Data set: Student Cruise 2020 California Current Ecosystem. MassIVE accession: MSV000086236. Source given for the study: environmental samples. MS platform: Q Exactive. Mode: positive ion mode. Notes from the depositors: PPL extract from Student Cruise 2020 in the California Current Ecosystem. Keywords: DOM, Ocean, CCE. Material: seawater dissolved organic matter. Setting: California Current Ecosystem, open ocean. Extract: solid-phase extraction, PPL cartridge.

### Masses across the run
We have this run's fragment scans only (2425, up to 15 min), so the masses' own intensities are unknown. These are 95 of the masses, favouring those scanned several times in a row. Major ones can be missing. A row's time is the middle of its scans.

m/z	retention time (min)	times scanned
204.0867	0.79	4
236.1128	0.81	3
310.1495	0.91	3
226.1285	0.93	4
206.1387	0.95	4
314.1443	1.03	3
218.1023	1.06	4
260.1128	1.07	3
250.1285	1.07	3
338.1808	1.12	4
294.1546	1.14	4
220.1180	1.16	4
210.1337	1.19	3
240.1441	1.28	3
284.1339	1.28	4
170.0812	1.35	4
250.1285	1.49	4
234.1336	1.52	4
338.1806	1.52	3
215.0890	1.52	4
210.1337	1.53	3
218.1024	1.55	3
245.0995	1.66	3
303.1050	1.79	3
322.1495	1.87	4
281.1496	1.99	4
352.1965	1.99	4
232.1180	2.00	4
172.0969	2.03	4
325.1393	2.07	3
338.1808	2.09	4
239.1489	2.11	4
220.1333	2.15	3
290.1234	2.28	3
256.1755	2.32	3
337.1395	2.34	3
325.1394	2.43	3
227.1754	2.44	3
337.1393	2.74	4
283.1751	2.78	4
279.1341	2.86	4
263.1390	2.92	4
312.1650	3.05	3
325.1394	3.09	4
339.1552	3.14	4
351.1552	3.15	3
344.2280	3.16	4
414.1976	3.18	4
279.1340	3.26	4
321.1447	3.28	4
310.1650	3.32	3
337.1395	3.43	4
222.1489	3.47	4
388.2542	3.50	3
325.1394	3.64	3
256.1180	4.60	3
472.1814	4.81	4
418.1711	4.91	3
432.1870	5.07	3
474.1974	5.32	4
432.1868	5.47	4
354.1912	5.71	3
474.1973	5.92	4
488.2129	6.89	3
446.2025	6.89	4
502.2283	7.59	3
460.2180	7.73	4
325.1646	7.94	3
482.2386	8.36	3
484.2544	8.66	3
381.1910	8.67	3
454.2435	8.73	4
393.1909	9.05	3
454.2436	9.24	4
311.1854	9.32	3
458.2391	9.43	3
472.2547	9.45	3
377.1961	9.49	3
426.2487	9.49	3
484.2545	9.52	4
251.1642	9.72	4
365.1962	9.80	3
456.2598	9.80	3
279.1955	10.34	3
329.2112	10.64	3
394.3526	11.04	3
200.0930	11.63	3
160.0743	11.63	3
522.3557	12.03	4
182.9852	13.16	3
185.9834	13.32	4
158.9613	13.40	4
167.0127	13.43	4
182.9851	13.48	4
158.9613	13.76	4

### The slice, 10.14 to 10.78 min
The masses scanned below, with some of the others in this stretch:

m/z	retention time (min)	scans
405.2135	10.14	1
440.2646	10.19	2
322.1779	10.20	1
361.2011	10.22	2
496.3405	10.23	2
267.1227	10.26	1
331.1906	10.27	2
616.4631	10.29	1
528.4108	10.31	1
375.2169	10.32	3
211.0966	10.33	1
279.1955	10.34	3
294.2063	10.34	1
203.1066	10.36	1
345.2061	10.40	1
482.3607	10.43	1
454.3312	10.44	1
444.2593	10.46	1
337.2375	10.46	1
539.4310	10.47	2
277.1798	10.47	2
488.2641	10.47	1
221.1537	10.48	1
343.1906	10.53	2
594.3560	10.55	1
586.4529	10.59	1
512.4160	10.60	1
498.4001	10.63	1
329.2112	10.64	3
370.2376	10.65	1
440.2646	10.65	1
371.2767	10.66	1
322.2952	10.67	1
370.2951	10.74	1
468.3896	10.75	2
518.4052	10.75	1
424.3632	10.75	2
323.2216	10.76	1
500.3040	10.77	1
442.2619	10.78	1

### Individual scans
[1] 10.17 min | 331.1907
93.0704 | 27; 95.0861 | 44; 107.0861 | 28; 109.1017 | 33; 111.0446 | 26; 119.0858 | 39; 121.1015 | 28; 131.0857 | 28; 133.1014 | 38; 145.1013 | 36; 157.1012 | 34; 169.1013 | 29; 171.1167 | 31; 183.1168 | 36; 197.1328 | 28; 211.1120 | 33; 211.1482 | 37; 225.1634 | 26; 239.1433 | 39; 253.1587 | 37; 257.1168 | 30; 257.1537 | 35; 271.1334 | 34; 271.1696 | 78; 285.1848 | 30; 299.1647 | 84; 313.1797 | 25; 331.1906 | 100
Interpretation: The ion is C20H27O4+.
Annotated peaks: m/z 331.1906 C20H27O4+ precursor | m/z 313.1797 C20H25O3+ (H2O lost) | m/z 299.1647 C19H23O3+ (CH4O lost) | m/z 285.1848 C19H25O2+ (CH2O2 lost) | m/z 271.1696 C18H23O2+ (C2H4O2 lost) | m/z 271.1334 C17H19O3+ (C3H8O lost) | m/z 257.1537 C17H21O2+ (C3H6O2 lost) | m/z 257.1168 C16H17O3+ (C4H10O lost) | m/z 253.1587 C18H21O+ (C2H6O3 lost) | m/z 239.1433 C17H19O+ (C3H8O3 lost) | m/z 225.1634 C17H21+ | m/z 211.1482 C16H19+ | m/z 211.1120 C15H15O+ | m/z 197.1328 C15H17+ | m/z 183.1168 C14H15+ | m/z 171.1167 C13H15+ | m/z 169.1013 C13H13+ | m/z 157.1012 C12H13+ | m/z 145.1013 C11H13+ | m/z 133.1014 C10H13+ | m/z 131.0857 C10H11+ | m/z 121.1015 C9H13+ | m/z 119.0858 C9H11+ | m/z 111.0446 C6H7O2+ | m/z 109.1017 C8H13+ | m/z 107.0861 C8H11+ | m/z 95.0861 C7H11+ | m/z 93.0704 C7H9+

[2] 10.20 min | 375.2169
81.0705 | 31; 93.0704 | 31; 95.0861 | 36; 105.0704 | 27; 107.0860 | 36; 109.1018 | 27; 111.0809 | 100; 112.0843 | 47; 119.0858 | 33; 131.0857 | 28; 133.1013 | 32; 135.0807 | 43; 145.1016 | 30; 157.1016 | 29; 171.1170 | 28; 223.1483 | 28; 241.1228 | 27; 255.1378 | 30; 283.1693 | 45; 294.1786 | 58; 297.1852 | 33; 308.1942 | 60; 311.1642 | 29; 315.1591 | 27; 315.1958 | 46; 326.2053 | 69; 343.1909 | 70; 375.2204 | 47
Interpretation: The ion is C22H31O5+.
Annotated peaks: m/z 375.2204 C22H31O5+ precursor | m/z 343.1909 C21H27O4+ (CH4O lost) | m/z 315.1958 C20H27O3+ (C2H4O2 lost) | m/z 315.1591 C19H23O4+ (C3H8O lost) | m/z 311.1642 C20H23O3+ | m/z 297.1852 C20H25O2+ (C2H6O3 lost) | m/z 283.1693 C19H23O2+ (C3H8O3 lost) | m/z 255.1378 C17H19O2+ | m/z 241.1228 C16H17O2+ | m/z 223.1483 C17H19+ | m/z 171.1170 C13H15+ | m/z 157.1016 C12H13+ | m/z 145.1016 C11H13+ | m/z 135.0807 C9H11O+ | m/z 133.1013 C10H13+ | m/z 131.0857 C10H11+ | m/z 119.0858 C9H11+ | m/z 111.0809 C7H11O+ | m/z 109.1018 C8H13+ | m/z 107.0860 C8H11+ | m/z 105.0704 C8H9+ | m/z 95.0861 C7H11+ | m/z 93.0704 C7H9+ | m/z 81.0705 C6H9+

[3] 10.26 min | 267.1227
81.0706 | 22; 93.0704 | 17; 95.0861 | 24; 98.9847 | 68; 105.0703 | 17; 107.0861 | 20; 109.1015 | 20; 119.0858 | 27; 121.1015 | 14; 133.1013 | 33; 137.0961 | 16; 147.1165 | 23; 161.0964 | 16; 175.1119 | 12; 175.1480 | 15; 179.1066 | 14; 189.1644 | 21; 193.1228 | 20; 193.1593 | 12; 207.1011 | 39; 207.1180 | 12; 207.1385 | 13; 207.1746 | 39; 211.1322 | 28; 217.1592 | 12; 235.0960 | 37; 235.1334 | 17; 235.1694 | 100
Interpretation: Best ion formula, uncertain: C14H19O5+.
Annotated peaks: m/z 235.0960 C13H15O4+ (CH4O lost) | m/z 207.1011 C12H15O3+ (C2H4O2 lost) | m/z 193.1228 C12H17O2+ (C2H2O3 lost) | m/z 179.1066 C11H15O2+ (C3H4O3 lost) | m/z 175.1119 C12H15O+ (C2H4O4 lost) | m/z 161.0964 C11H13O+ | m/z 147.1165 C11H15+ | m/z 137.0961 C9H13O+ | m/z 133.1013 C10H13+ | m/z 121.1015 C9H13+ | m/z 119.0858 C9H11+ | m/z 109.1015 C8H13+ | m/z 107.0861 C8H11+ | m/z 105.0703 C8H9+ | m/z 95.0861 C7H11+ | m/z 93.0704 C7H9+ | m/z 81.0706 C6H9+

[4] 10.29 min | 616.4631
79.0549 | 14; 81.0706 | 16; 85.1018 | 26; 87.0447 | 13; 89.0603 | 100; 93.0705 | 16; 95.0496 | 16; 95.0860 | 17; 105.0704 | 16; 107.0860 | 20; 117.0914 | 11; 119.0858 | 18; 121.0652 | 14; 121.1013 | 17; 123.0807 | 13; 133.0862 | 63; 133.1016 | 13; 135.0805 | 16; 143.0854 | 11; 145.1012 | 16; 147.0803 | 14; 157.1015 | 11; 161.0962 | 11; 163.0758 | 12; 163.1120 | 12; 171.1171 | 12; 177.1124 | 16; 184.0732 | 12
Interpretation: Best ion formula, uncertain: C30H66NO11+.
Annotated peaks: m/z 177.1124 C8H17O4+ | m/z 171.1171 C13H15+ | m/z 163.1120 C11H15O+ | m/z 163.0758 C10H11O2+ | m/z 161.0962 C11H13O+ | m/z 157.1015 C12H13+ | m/z 147.0803 C10H11O+ | m/z 145.1012 C11H13+ | m/z 143.0854 C11H11+ | m/z 135.0805 C9H11O+ | m/z 133.1016 C10H13+ | m/z 133.0862 C6H13O3+ | m/z 123.0807 C8H11O+ | m/z 121.1013 C9H13+ | m/z 121.0652 C8H9O+ | m/z 119.0858 C9H11+ | m/z 117.0914 C6H13O2+ | m/z 107.0860 C8H11+ | m/z 105.0704 C8H9+ | m/z 95.0860 C7H11+ | m/z 95.0496 C6H7O+ | m/z 93.0705 C7H9+ | m/z 89.0603 C4H9O2+ | m/z 87.0447 C4H7O2+ | m/z 85.1018 C6H13+ | m/z 81.0706 C6H9+ | m/z 79.0549 C6H7+
Ranked candidates for C30H62O11 [M+NH4]+: CCCCCCCCCCOCCOCCOCCOCCOCCOCCOCCOCCOCCOCCO 0.13 | none of these 0.87

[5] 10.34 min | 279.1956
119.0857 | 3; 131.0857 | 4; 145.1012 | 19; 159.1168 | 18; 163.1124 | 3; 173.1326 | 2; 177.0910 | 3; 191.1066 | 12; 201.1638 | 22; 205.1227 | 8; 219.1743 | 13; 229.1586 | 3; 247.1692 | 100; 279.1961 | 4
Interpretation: The ion is C17H27O3+.
Annotated peaks: m/z 279.1961 C17H27O3+ precursor | m/z 247.1692 C16H23O2+ (CH4O lost) | m/z 219.1743 C15H23O+ (C2H4O2 lost) | m/z 205.1227 C13H17O2+ (C4H10O lost) | m/z 201.1638 C15H21+ (C2H6O3 lost) | m/z 191.1066 C12H15O2+ (C5H12O lost) | m/z 159.1168 C12H15+ | m/z 145.1012 C11H13+

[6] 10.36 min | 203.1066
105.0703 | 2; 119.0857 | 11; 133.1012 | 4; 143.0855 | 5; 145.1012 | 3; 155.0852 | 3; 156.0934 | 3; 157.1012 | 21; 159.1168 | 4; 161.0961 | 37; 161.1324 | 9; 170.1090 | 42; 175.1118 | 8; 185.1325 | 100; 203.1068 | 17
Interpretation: The ion is C13H15O2+.

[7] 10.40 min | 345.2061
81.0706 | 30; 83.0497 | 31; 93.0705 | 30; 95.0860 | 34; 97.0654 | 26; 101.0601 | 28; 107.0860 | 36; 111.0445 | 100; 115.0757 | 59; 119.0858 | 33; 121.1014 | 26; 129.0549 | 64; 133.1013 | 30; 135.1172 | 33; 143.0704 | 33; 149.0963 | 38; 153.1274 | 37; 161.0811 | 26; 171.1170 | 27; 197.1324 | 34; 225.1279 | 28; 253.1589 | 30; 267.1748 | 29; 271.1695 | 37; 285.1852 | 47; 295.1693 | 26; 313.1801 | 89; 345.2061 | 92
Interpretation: The ion is C21H29O4+.
Annotated peaks: m/z 345.2061 C21H29O4+ precursor | m/z 313.1801 C20H25O3+ (CH4O lost) | m/z 295.1693 C20H23O2+ | m/z 285.1852 C19H25O2+ (C2H4O2 lost) | m/z 271.1695 C18H23O2+ (C3H6O2 lost) | m/z 267.1748 C19H23O+ (C2H6O3 lost) | m/z 253.1589 C18H21O+ (C3H8O3 lost) | m/z 225.1279 C16H17O+ | m/z 197.1324 C15H17+ | m/z 171.1170 C13H15+ | m/z 161.0811 C7H13O4+ | m/z 153.1274 C10H17O+ | m/z 149.0963 C10H13O+ | m/z 143.0704 C7H11O3+ | m/z 135.1172 C10H15+ | m/z 133.1013 C10H13+ | m/z 129.0549 C6H9O3+ | m/z 121.1014 C9H13+ | m/z 119.0858 C9H11+ | m/z 115.0757 C6H11O2+ | m/z 111.0445 C6H7O2+ | m/z 107.0860 C8H11+ | m/z 101.0601 C5H9O2+ | m/z 97.0654 C6H9O+ | m/z 95.0860 C7H11+ | m/z 93.0705 C7H9+ | m/z 83.0497 C5H7O+ | m/z 81.0706 C6H9+

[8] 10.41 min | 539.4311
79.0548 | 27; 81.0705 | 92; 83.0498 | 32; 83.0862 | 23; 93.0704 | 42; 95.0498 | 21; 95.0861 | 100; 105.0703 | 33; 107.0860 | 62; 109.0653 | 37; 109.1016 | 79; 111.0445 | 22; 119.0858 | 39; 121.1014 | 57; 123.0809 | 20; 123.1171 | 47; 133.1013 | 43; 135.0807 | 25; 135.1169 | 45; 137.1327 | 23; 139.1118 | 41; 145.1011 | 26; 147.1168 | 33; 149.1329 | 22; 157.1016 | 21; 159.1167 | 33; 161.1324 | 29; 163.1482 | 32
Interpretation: Ion C32H59O6+; neutral C32H58O6, RDBE 4; structure open.
Annotated peaks: m/z 163.1482 C12H19+ | m/z 161.1324 C12H17+ | m/z 159.1167 C12H15+ | m/z 157.1016 C12H13+ | m/z 149.1329 C11H17+ | m/z 147.1168 C11H15+ | m/z 145.1011 C11H13+ | m/z 139.1118 C9H15O+ | m/z 137.1327 C10H17+ | m/z 135.1169 C10H15+ | m/z 135.0807 C9H11O+ | m/z 133.1013 C10H13+ | m/z 123.1171 C9H15+ | m/z 123.0809 C8H11O+ | m/z 121.1014 C9H13+ | m/z 119.0858 C9H11+ | m/z 111.0445 C6H7O2+ | m/z 109.1016 C8H13+ | m/z 109.0653 C7H9O+ | m/z 107.0860 C8H11+ | m/z 105.0703 C8H9+ | m/z 95.0861 C7H11+ | m/z 95.0498 C6H7O+ | m/z 93.0704 C7H9+ | m/z 83.0862 C6H11+ | m/z 83.0498 C5H7O+ | m/z 81.0705 C6H9+ | m/z 79.0548 C6H7+

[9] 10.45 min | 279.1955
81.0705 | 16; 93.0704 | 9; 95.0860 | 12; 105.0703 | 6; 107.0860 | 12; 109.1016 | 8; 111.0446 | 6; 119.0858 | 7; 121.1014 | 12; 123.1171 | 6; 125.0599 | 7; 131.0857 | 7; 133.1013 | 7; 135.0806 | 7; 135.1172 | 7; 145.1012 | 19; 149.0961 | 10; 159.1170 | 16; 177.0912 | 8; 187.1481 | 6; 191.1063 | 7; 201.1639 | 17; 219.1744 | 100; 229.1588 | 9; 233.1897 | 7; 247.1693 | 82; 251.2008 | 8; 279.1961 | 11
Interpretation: The ion is C17H27O3+.
Annotated peaks: m/z 279.1961 C17H27O3+ precursor | m/z 251.2008 C16H27O2+ (CO lost) | m/z 247.1693 C16H23O2+ (CH4O lost) | m/z 233.1897 C16H25O+ (CH2O2 lost) | m/z 229.1588 C16H21O+ | m/z 219.1744 C15H23O+ (C2H4O2 lost) | m/z 201.1639 C15H21+ (C2H6O3 lost) | m/z 191.1063 C12H15O2+ (C5H12O lost) | m/z 187.1481 C14H19+ (C3H8O3 lost) | m/z 177.0912 C11H13O2+ | m/z 159.1170 C12H15+ | m/z 149.0961 C10H13O+ | m/z 145.1012 C11H13+ | m/z 135.1172 C10H15+ | m/z 135.0806 C9H11O+ | m/z 133.1013 C10H13+ | m/z 131.0857 C10H11+ | m/z 125.0599 C7H9O2+ | m/z 123.1171 C9H15+ | m/z 121.1014 C9H13+ | m/z 119.0858 C9H11+ | m/z 111.0446 C6H7O2+ | m/z 109.1016 C8H13+ | m/z 107.0860 C8H11+ | m/z 105.0703 C8H9+ | m/z 95.0860 C7H11+ | m/z 93.0704 C7H9+ | m/z 81.0705 C6H9+

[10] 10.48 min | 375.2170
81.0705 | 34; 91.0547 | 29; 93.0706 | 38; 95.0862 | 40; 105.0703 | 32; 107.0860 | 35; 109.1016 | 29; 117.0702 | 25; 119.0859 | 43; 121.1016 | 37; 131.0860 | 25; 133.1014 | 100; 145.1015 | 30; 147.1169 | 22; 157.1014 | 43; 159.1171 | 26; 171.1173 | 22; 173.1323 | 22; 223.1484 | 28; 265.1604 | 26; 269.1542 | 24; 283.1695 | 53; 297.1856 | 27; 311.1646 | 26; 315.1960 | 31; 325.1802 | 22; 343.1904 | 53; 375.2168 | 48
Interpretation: The ion is C22H31O5+.
Annotated peaks: m/z 375.2168 C22H31O5+ precursor | m/z 343.1904 C21H27O4+ (CH4O lost) | m/z 325.1802 C21H25O3+ | m/z 315.1960 C20H27O3+ (C2H4O2 lost) | m/z 311.1646 C20H23O3+ | m/z 297.1856 C20H25O2+ (C2H6O3 lost) | m/z 283.1695 C19H23O2+ (C3H8O3 lost) | m/z 269.1542 C18H21O2+ | m/z 223.1484 C17H19+ | m/z 173.1323 C13H17+ | m/z 171.1173 C13H15+ | m/z 159.1171 C12H15+ | m/z 157.1014 C12H13+ | m/z 147.1169 C11H15+ | m/z 145.1015 C11H13+ | m/z 133.1014 C10H13+ | m/z 131.0860 C10H11+ | m/z 121.1016 C9H13+ | m/z 119.0859 C9H11+ | m/z 117.0702 C9H9+ | m/z 109.1016 C8H13+ | m/z 107.0860 C8H11+ | m/z 105.0703 C8H9+ | m/z 95.0862 C7H11+ | m/z 93.0706 C7H9+ | m/z 91.0547 C7H7+ | m/z 81.0705 C6H9+

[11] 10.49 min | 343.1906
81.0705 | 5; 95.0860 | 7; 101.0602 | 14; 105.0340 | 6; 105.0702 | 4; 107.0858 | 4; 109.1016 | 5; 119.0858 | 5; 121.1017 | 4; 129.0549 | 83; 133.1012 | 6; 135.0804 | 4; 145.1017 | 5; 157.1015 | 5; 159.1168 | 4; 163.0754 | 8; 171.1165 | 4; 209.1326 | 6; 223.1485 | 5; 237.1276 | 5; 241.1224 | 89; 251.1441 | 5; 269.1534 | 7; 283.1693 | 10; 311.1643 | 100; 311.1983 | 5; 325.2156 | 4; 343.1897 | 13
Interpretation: The ion is C21H27O4+.
Annotated peaks: m/z 343.1897 C21H27O4+ precursor | m/z 311.1643 C20H23O3+ (CH4O lost) | m/z 283.1693 C19H23O2+ (C2H4O2 lost) | m/z 269.1534 C18H21O2+ (C3H6O2 lost) | m/z 251.1441 C18H19O+ (C3H8O3 lost) | m/z 241.1224 C16H17O2+ | m/z 237.1276 C17H17O+ | m/z 223.1485 C17H19+ | m/z 209.1326 C16H17+ | m/z 163.0754 C10H11O2+ | m/z 157.1015 C12H13+ | m/z 145.1017 C11H13+ | m/z 135.0804 C9H11O+ | m/z 133.1012 C10H13+ | m/z 129.0549 C6H9O3+ | m/z 119.0858 C9H11+ | m/z 109.1016 C8H13+ | m/z 105.0702 C8H9+ | m/z 105.0340 C7H5O+ | m/z 101.0602 C5H9O2+ | m/z 95.0860 C7H11+ | m/z 81.0705 C6H9+

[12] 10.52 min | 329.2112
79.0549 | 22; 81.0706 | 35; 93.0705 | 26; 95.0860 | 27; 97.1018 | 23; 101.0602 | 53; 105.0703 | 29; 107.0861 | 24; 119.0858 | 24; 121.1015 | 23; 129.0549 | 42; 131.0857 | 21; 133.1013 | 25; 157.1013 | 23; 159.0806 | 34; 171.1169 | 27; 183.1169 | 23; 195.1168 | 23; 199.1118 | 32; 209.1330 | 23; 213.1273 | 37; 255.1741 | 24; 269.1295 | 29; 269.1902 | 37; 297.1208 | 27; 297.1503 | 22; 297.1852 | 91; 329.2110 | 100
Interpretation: The ion is C21H29O3+.
Annotated peaks: m/z 329.2110 C21H29O3+ precursor | m/z 297.1852 C20H25O2+ (CH4O lost) | m/z 269.1902 C19H25O+ (C2H4O2 lost) | m/z 255.1741 C18H23O+ (C3H6O2 lost) | m/z 213.1273 C15H17O+ | m/z 209.1330 C16H17+ | m/z 199.1118 C14H15O+ | m/z 195.1168 C15H15+ | m/z 183.1169 C14H15+ | m/z 171.1169 C13H15+ | m/z 159.0806 C11H11O+ | m/z 157.1013 C12H13+ | m/z 133.1013 C10H13+ | m/z 131.0857 C10H11+ | m/z 129.0549 C6H9O3+ | m/z 121.1015 C9H13+ | m/z 119.0858 C9H11+ | m/z 107.0861 C8H11+ | m/z 105.0703 C8H9+ | m/z 101.0602 C5H9O2+ | m/z 97.1018 C7H13+ | m/z 95.0860 C7H11+ | m/z 93.0705 C7H9+ | m/z 81.0706 C6H9+ | m/z 79.0549 C6H7+

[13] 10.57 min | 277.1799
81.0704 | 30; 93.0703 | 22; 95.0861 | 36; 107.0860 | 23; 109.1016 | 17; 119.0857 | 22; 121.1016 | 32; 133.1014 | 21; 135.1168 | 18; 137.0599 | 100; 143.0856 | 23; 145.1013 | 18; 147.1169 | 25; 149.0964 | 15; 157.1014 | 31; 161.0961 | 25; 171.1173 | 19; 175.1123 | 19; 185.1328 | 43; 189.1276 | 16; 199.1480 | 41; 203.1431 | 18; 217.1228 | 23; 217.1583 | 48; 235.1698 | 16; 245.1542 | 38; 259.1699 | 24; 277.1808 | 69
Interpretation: The ion is C17H25O3+.
Annotated peaks: m/z 277.1808 C17H25O3+ precursor | m/z 259.1699 C17H23O2+ (H2O lost) | m/z 245.1542 C16H21O2+ (CH4O lost) | m/z 235.1698 C15H23O2+ (C2H2O lost) | m/z 217.1583 C15H21O+ (C2H4O2 lost) | m/z 217.1228 C14H17O2+ (C3H8O lost) | m/z 203.1431 C14H19O+ (C3H6O2 lost) | m/z 199.1480 C15H19+ (C2H6O3 lost) | m/z 189.1276 C13H17O+ (C4H8O2 lost) | m/z 185.1328 C14H17+ (C3H8O3 lost) | m/z 175.1123 C12H15O+ | m/z 171.1173 C13H15+ | m/z 161.0961 C11H13O+ | m/z 157.1014 C12H13+ | m/z 149.0964 C10H13O+ | m/z 147.1169 C11H15+ | m/z 145.1013 C11H13+ | m/z 143.0856 C11H11+ | m/z 137.0599 C8H9O2+ | m/z 135.1168 C10H15+ | m/z 133.1014 C10H13+ | m/z 121.1016 C9H13+ | m/z 119.0857 C9H11+ | m/z 109.1016 C8H13+ | m/z 107.0860 C8H11+ | m/z 95.0861 C7H11+ | m/z 93.0703 C7H9+ | m/z 81.0704 C6H9+

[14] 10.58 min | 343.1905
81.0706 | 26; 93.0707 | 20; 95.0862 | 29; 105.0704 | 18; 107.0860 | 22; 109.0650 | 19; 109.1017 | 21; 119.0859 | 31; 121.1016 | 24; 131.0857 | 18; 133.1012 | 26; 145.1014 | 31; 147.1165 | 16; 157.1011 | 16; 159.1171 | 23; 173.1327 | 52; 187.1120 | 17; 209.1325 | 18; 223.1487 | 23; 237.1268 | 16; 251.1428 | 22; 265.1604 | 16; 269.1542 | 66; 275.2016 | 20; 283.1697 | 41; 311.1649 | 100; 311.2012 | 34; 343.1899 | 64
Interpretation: The ion is C21H27O4+.
Annotated peaks: m/z 343.1899 C21H27O4+ precursor | m/z 311.1649 C20H23O3+ (CH4O lost) | m/z 283.1697 C19H23O2+ (C2H4O2 lost) | m/z 269.1542 C18H21O2+ (C3H6O2 lost) | m/z 251.1428 C18H19O+ (C3H8O3 lost) | m/z 223.1487 C17H19+ | m/z 209.1325 C16H17+ | m/z 187.1120 C13H15O+ | m/z 173.1327 C13H17+ | m/z 159.1171 C12H15+ | m/z 157.1011 C12H13+ | m/z 147.1165 C11H15+ | m/z 145.1014 C11H13+ | m/z 133.1012 C10H13+ | m/z 131.0857 C10H11+ | m/z 121.1016 C9H13+ | m/z 119.0859 C9H11+ | m/z 109.1017 C8H13+ | m/z 109.0650 C7H9O+ | m/z 107.0860 C8H11+ | m/z 105.0704 C8H9+ | m/z 95.0862 C7H11+ | m/z 93.0707 C7H9+ | m/z 81.0706 C6H9+

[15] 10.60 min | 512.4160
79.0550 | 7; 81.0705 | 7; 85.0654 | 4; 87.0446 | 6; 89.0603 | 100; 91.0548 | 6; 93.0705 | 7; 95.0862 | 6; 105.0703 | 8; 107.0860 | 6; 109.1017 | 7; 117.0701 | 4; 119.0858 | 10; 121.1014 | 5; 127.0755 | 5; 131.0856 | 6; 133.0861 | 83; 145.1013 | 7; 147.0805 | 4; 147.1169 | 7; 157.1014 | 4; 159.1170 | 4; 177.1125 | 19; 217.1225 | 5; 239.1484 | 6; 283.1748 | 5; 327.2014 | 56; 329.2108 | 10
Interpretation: C26H58NO8+; most likely C26H54O8 as [M+NH4]+. No structure assigned. Likely class: Organooxygen compounds.
Annotated peaks: m/z 327.2014 C14H31O8+ | m/z 283.1748 C12H27O7+ | m/z 239.1484 C10H23O6+ | m/z 217.1225 C14H17O2+ | m/z 177.1125 C8H17O4+ | m/z 159.1170 C12H15+ | m/z 157.1014 C12H13+ | m/z 147.1169 C11H15+ | m/z 147.0805 C10H11O+ | m/z 145.1013 C11H13+ | m/z 133.0861 C6H13O3+ | m/z 131.0856 C10H11+ | m/z 127.0755 C7H11O2+ | m/z 121.1014 C9H13+ | m/z 119.0858 C9H11+ | m/z 117.0701 C9H9+ | m/z 109.1017 C8H13+ | m/z 107.0860 C8H11+ | m/z 105.0703 C8H9+ | m/z 95.0862 C7H11+ | m/z 93.0705 C7H9+ | m/z 91.0548 C7H7+ | m/z 89.0603 C4H9O2+ | m/z 87.0446 C4H7O2+ | m/z 85.0654 C5H9O+ | m/z 81.0705 C6H9+ | m/z 79.0550 C6H7+

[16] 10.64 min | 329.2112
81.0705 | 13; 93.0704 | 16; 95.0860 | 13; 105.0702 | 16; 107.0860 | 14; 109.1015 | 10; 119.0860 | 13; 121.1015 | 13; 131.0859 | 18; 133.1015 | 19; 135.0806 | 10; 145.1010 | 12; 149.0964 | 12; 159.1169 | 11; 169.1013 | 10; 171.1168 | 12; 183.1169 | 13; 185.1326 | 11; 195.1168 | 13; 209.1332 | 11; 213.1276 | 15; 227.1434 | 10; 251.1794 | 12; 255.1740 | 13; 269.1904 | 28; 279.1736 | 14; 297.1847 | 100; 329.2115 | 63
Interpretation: The ion is C21H29O3+.
Annotated peaks: m/z 329.2115 C21H29O3+ precursor | m/z 297.1847 C20H25O2+ (CH4O lost) | m/z 269.1904 C19H25O+ (C2H4O2 lost) | m/z 255.1740 C18H23O+ (C3H6O2 lost) | m/z 251.1794 C19H23+ (C2H6O3 lost) | m/z 227.1434 C16H19O+ | m/z 213.1276 C15H17O+ | m/z 209.1332 C16H17+ | m/z 195.1168 C15H15+ | m/z 185.1326 C14H17+ | m/z 183.1169 C14H15+ | m/z 171.1168 C13H15+ | m/z 169.1013 C13H13+ | m/z 159.1169 C12H15+ | m/z 149.0964 C10H13O+ | m/z 145.1010 C11H13+ | m/z 135.0806 C9H11O+ | m/z 133.1015 C10H13+ | m/z 131.0859 C10H11+ | m/z 121.1015 C9H13+ | m/z 119.0860 C9H11+ | m/z 109.1015 C8H13+ | m/z 107.0860 C8H11+ | m/z 105.0702 C8H9+ | m/z 95.0860 C7H11+ | m/z 93.0704 C7H9+ | m/z 81.0705 C6H9+

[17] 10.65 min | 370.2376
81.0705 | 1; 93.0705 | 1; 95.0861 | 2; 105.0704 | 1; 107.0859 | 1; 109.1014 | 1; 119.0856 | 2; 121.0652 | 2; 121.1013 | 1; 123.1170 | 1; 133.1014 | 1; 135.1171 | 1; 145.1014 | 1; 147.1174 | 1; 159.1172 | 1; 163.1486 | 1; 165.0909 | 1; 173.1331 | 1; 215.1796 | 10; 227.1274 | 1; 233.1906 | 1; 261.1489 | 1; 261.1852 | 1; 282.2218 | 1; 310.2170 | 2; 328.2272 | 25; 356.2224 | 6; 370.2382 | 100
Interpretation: The ion is C23H32NO3+.
Annotated peaks: m/z 370.2382 C23H32NO3+ precursor | m/z 356.2224 C22H30NO3+ (CH2 lost) | m/z 328.2272 C21H30NO2+ (C2H2O lost) | m/z 310.2170 C21H28NO+ (C2H4O2 lost) | m/z 282.2218 C20H28N+ (C3H4O3 lost) | m/z 261.1489 C16H21O3+ | m/z 233.1906 C16H25O+ | m/z 215.1796 C16H23+ | m/z 165.0909 C10H13O2+ | m/z 159.1172 C12H15+ | m/z 145.1014 C11H13+ | m/z 133.1014 C10H13+ | m/z 121.1013 C9H13+ | m/z 121.0652 C8H9O+ | m/z 119.0856 C9H11+ | m/z 109.1014 C8H13+ | m/z 107.0859 C8H11+ | m/z 95.0861 C7H11+ | m/z 93.0705 C7H9+ | m/z 81.0705 C6H9+

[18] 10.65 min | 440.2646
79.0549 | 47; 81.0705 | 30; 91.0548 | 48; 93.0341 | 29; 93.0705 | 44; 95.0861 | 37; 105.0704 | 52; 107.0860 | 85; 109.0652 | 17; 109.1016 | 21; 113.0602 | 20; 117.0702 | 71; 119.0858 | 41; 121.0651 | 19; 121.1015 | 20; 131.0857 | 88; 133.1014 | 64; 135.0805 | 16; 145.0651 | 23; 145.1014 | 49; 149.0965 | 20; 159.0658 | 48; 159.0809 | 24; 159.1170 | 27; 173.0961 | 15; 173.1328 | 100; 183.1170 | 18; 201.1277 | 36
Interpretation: C23H38NO7+; most likely C23H34O7 as [M+NH4]+. No structure assigned.
Annotated peaks: m/z 201.1277 C14H17O+ | m/z 183.1170 C14H15+ | m/z 173.1328 C13H17+ | m/z 173.0961 C12H13O+ | m/z 159.1170 C12H15+ | m/z 159.0809 C11H11O+ | m/z 159.0658 C7H11O4+ | m/z 149.0965 C10H13O+ | m/z 145.1014 C11H13+ | m/z 145.0651 C10H9O+ | m/z 135.0805 C9H11O+ | m/z 133.1014 C10H13+ | m/z 131.0857 C10H11+ | m/z 121.1015 C9H13+ | m/z 121.0651 C8H9O+ | m/z 119.0858 C9H11+ | m/z 117.0702 C9H9+ | m/z 113.0602 C6H9O2+ | m/z 109.1016 C8H13+ | m/z 109.0652 C7H9O+ | m/z 107.0860 C8H11+ | m/z 105.0704 C8H9+ | m/z 95.0861 C7H11+ | m/z 93.0705 C7H9+ | m/z 93.0341 C6H5O+ | m/z 91.0548 C7H7+ | m/z 81.0705 C6H9+ | m/z 79.0549 C6H7+

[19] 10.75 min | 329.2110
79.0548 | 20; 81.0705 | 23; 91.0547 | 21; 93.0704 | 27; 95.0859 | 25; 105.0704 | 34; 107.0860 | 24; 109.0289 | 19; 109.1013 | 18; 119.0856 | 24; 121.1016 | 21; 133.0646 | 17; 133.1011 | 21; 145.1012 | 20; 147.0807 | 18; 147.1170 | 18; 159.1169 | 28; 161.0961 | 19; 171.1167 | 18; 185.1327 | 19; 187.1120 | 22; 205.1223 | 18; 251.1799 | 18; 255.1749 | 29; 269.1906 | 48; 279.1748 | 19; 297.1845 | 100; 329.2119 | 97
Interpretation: The ion is C21H29O3+.
Annotated peaks: m/z 329.2119 C21H29O3+ precursor | m/z 297.1845 C20H25O2+ (CH4O lost) | m/z 279.1748 C20H23O+ | m/z 269.1906 C19H25O+ (C2H4O2 lost) | m/z 255.1749 C18H23O+ (C3H6O2 lost) | m/z 251.1799 C19H23+ (C2H6O3 lost) | m/z 205.1223 C13H17O2+ | m/z 187.1120 C13H15O+ | m/z 185.1327 C14H17+ | m/z 171.1167 C13H15+ | m/z 161.0961 C11H13O+ | m/z 159.1169 C12H15+ | m/z 147.1170 C11H15+ | m/z 147.0807 C10H11O+ | m/z 145.1012 C11H13+ | m/z 133.1011 C10H13+ | m/z 133.0646 C9H9O+ | m/z 121.1016 C9H13+ | m/z 119.0856 C9H11+ | m/z 109.1013 C8H13+ | m/z 109.0289 C6H5O2+ | m/z 107.0860 C8H11+ | m/z 105.0704 C8H9+ | m/z 95.0859 C7H11+ | m/z 93.0704 C7H9+ | m/z 91.0547 C7H7+ | m/z 81.0705 C6H9+ | m/z 79.0548 C6H7+

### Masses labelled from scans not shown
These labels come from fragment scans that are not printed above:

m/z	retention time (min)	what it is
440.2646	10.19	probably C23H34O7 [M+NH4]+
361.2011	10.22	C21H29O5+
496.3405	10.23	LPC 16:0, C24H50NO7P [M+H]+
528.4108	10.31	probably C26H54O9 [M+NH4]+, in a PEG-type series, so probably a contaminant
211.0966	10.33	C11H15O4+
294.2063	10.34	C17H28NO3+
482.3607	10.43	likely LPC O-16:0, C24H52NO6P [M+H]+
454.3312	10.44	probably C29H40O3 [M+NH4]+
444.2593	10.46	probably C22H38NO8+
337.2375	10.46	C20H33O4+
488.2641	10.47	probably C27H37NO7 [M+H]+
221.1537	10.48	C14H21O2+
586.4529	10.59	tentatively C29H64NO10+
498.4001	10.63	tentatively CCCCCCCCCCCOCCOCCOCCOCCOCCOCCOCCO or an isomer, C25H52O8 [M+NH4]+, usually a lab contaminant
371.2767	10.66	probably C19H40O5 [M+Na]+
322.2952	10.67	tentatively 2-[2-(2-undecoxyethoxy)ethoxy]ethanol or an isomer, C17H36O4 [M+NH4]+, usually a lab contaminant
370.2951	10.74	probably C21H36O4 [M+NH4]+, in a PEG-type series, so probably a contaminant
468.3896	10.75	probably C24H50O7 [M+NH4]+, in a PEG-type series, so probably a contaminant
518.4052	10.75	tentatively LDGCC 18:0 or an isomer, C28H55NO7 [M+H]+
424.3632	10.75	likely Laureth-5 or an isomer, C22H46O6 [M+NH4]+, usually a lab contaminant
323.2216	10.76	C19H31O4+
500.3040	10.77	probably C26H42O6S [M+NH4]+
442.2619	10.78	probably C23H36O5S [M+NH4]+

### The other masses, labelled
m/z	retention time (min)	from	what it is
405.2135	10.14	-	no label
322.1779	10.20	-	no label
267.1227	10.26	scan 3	tentatively C14H19O5+
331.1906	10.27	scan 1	C20H27O4+
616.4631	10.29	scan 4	tentatively C30H66NO11+, in a PEG-type series, so probably a contaminant
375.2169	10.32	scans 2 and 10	C22H31O5+
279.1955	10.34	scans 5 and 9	C17H27O3+
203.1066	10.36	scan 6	probably C13H15O2+
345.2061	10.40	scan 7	C21H29O4+
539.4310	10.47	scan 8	C32H59O6+
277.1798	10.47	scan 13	C17H25O3+
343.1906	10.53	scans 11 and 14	C21H27O4+
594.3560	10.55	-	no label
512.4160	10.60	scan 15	probably C26H54O8 [M+NH4]+, in a PEG-type series, so probably a contaminant
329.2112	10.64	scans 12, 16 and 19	C21H29O3+
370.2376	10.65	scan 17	C23H32NO3+
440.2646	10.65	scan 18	probably C23H34O7 [M+NH4]+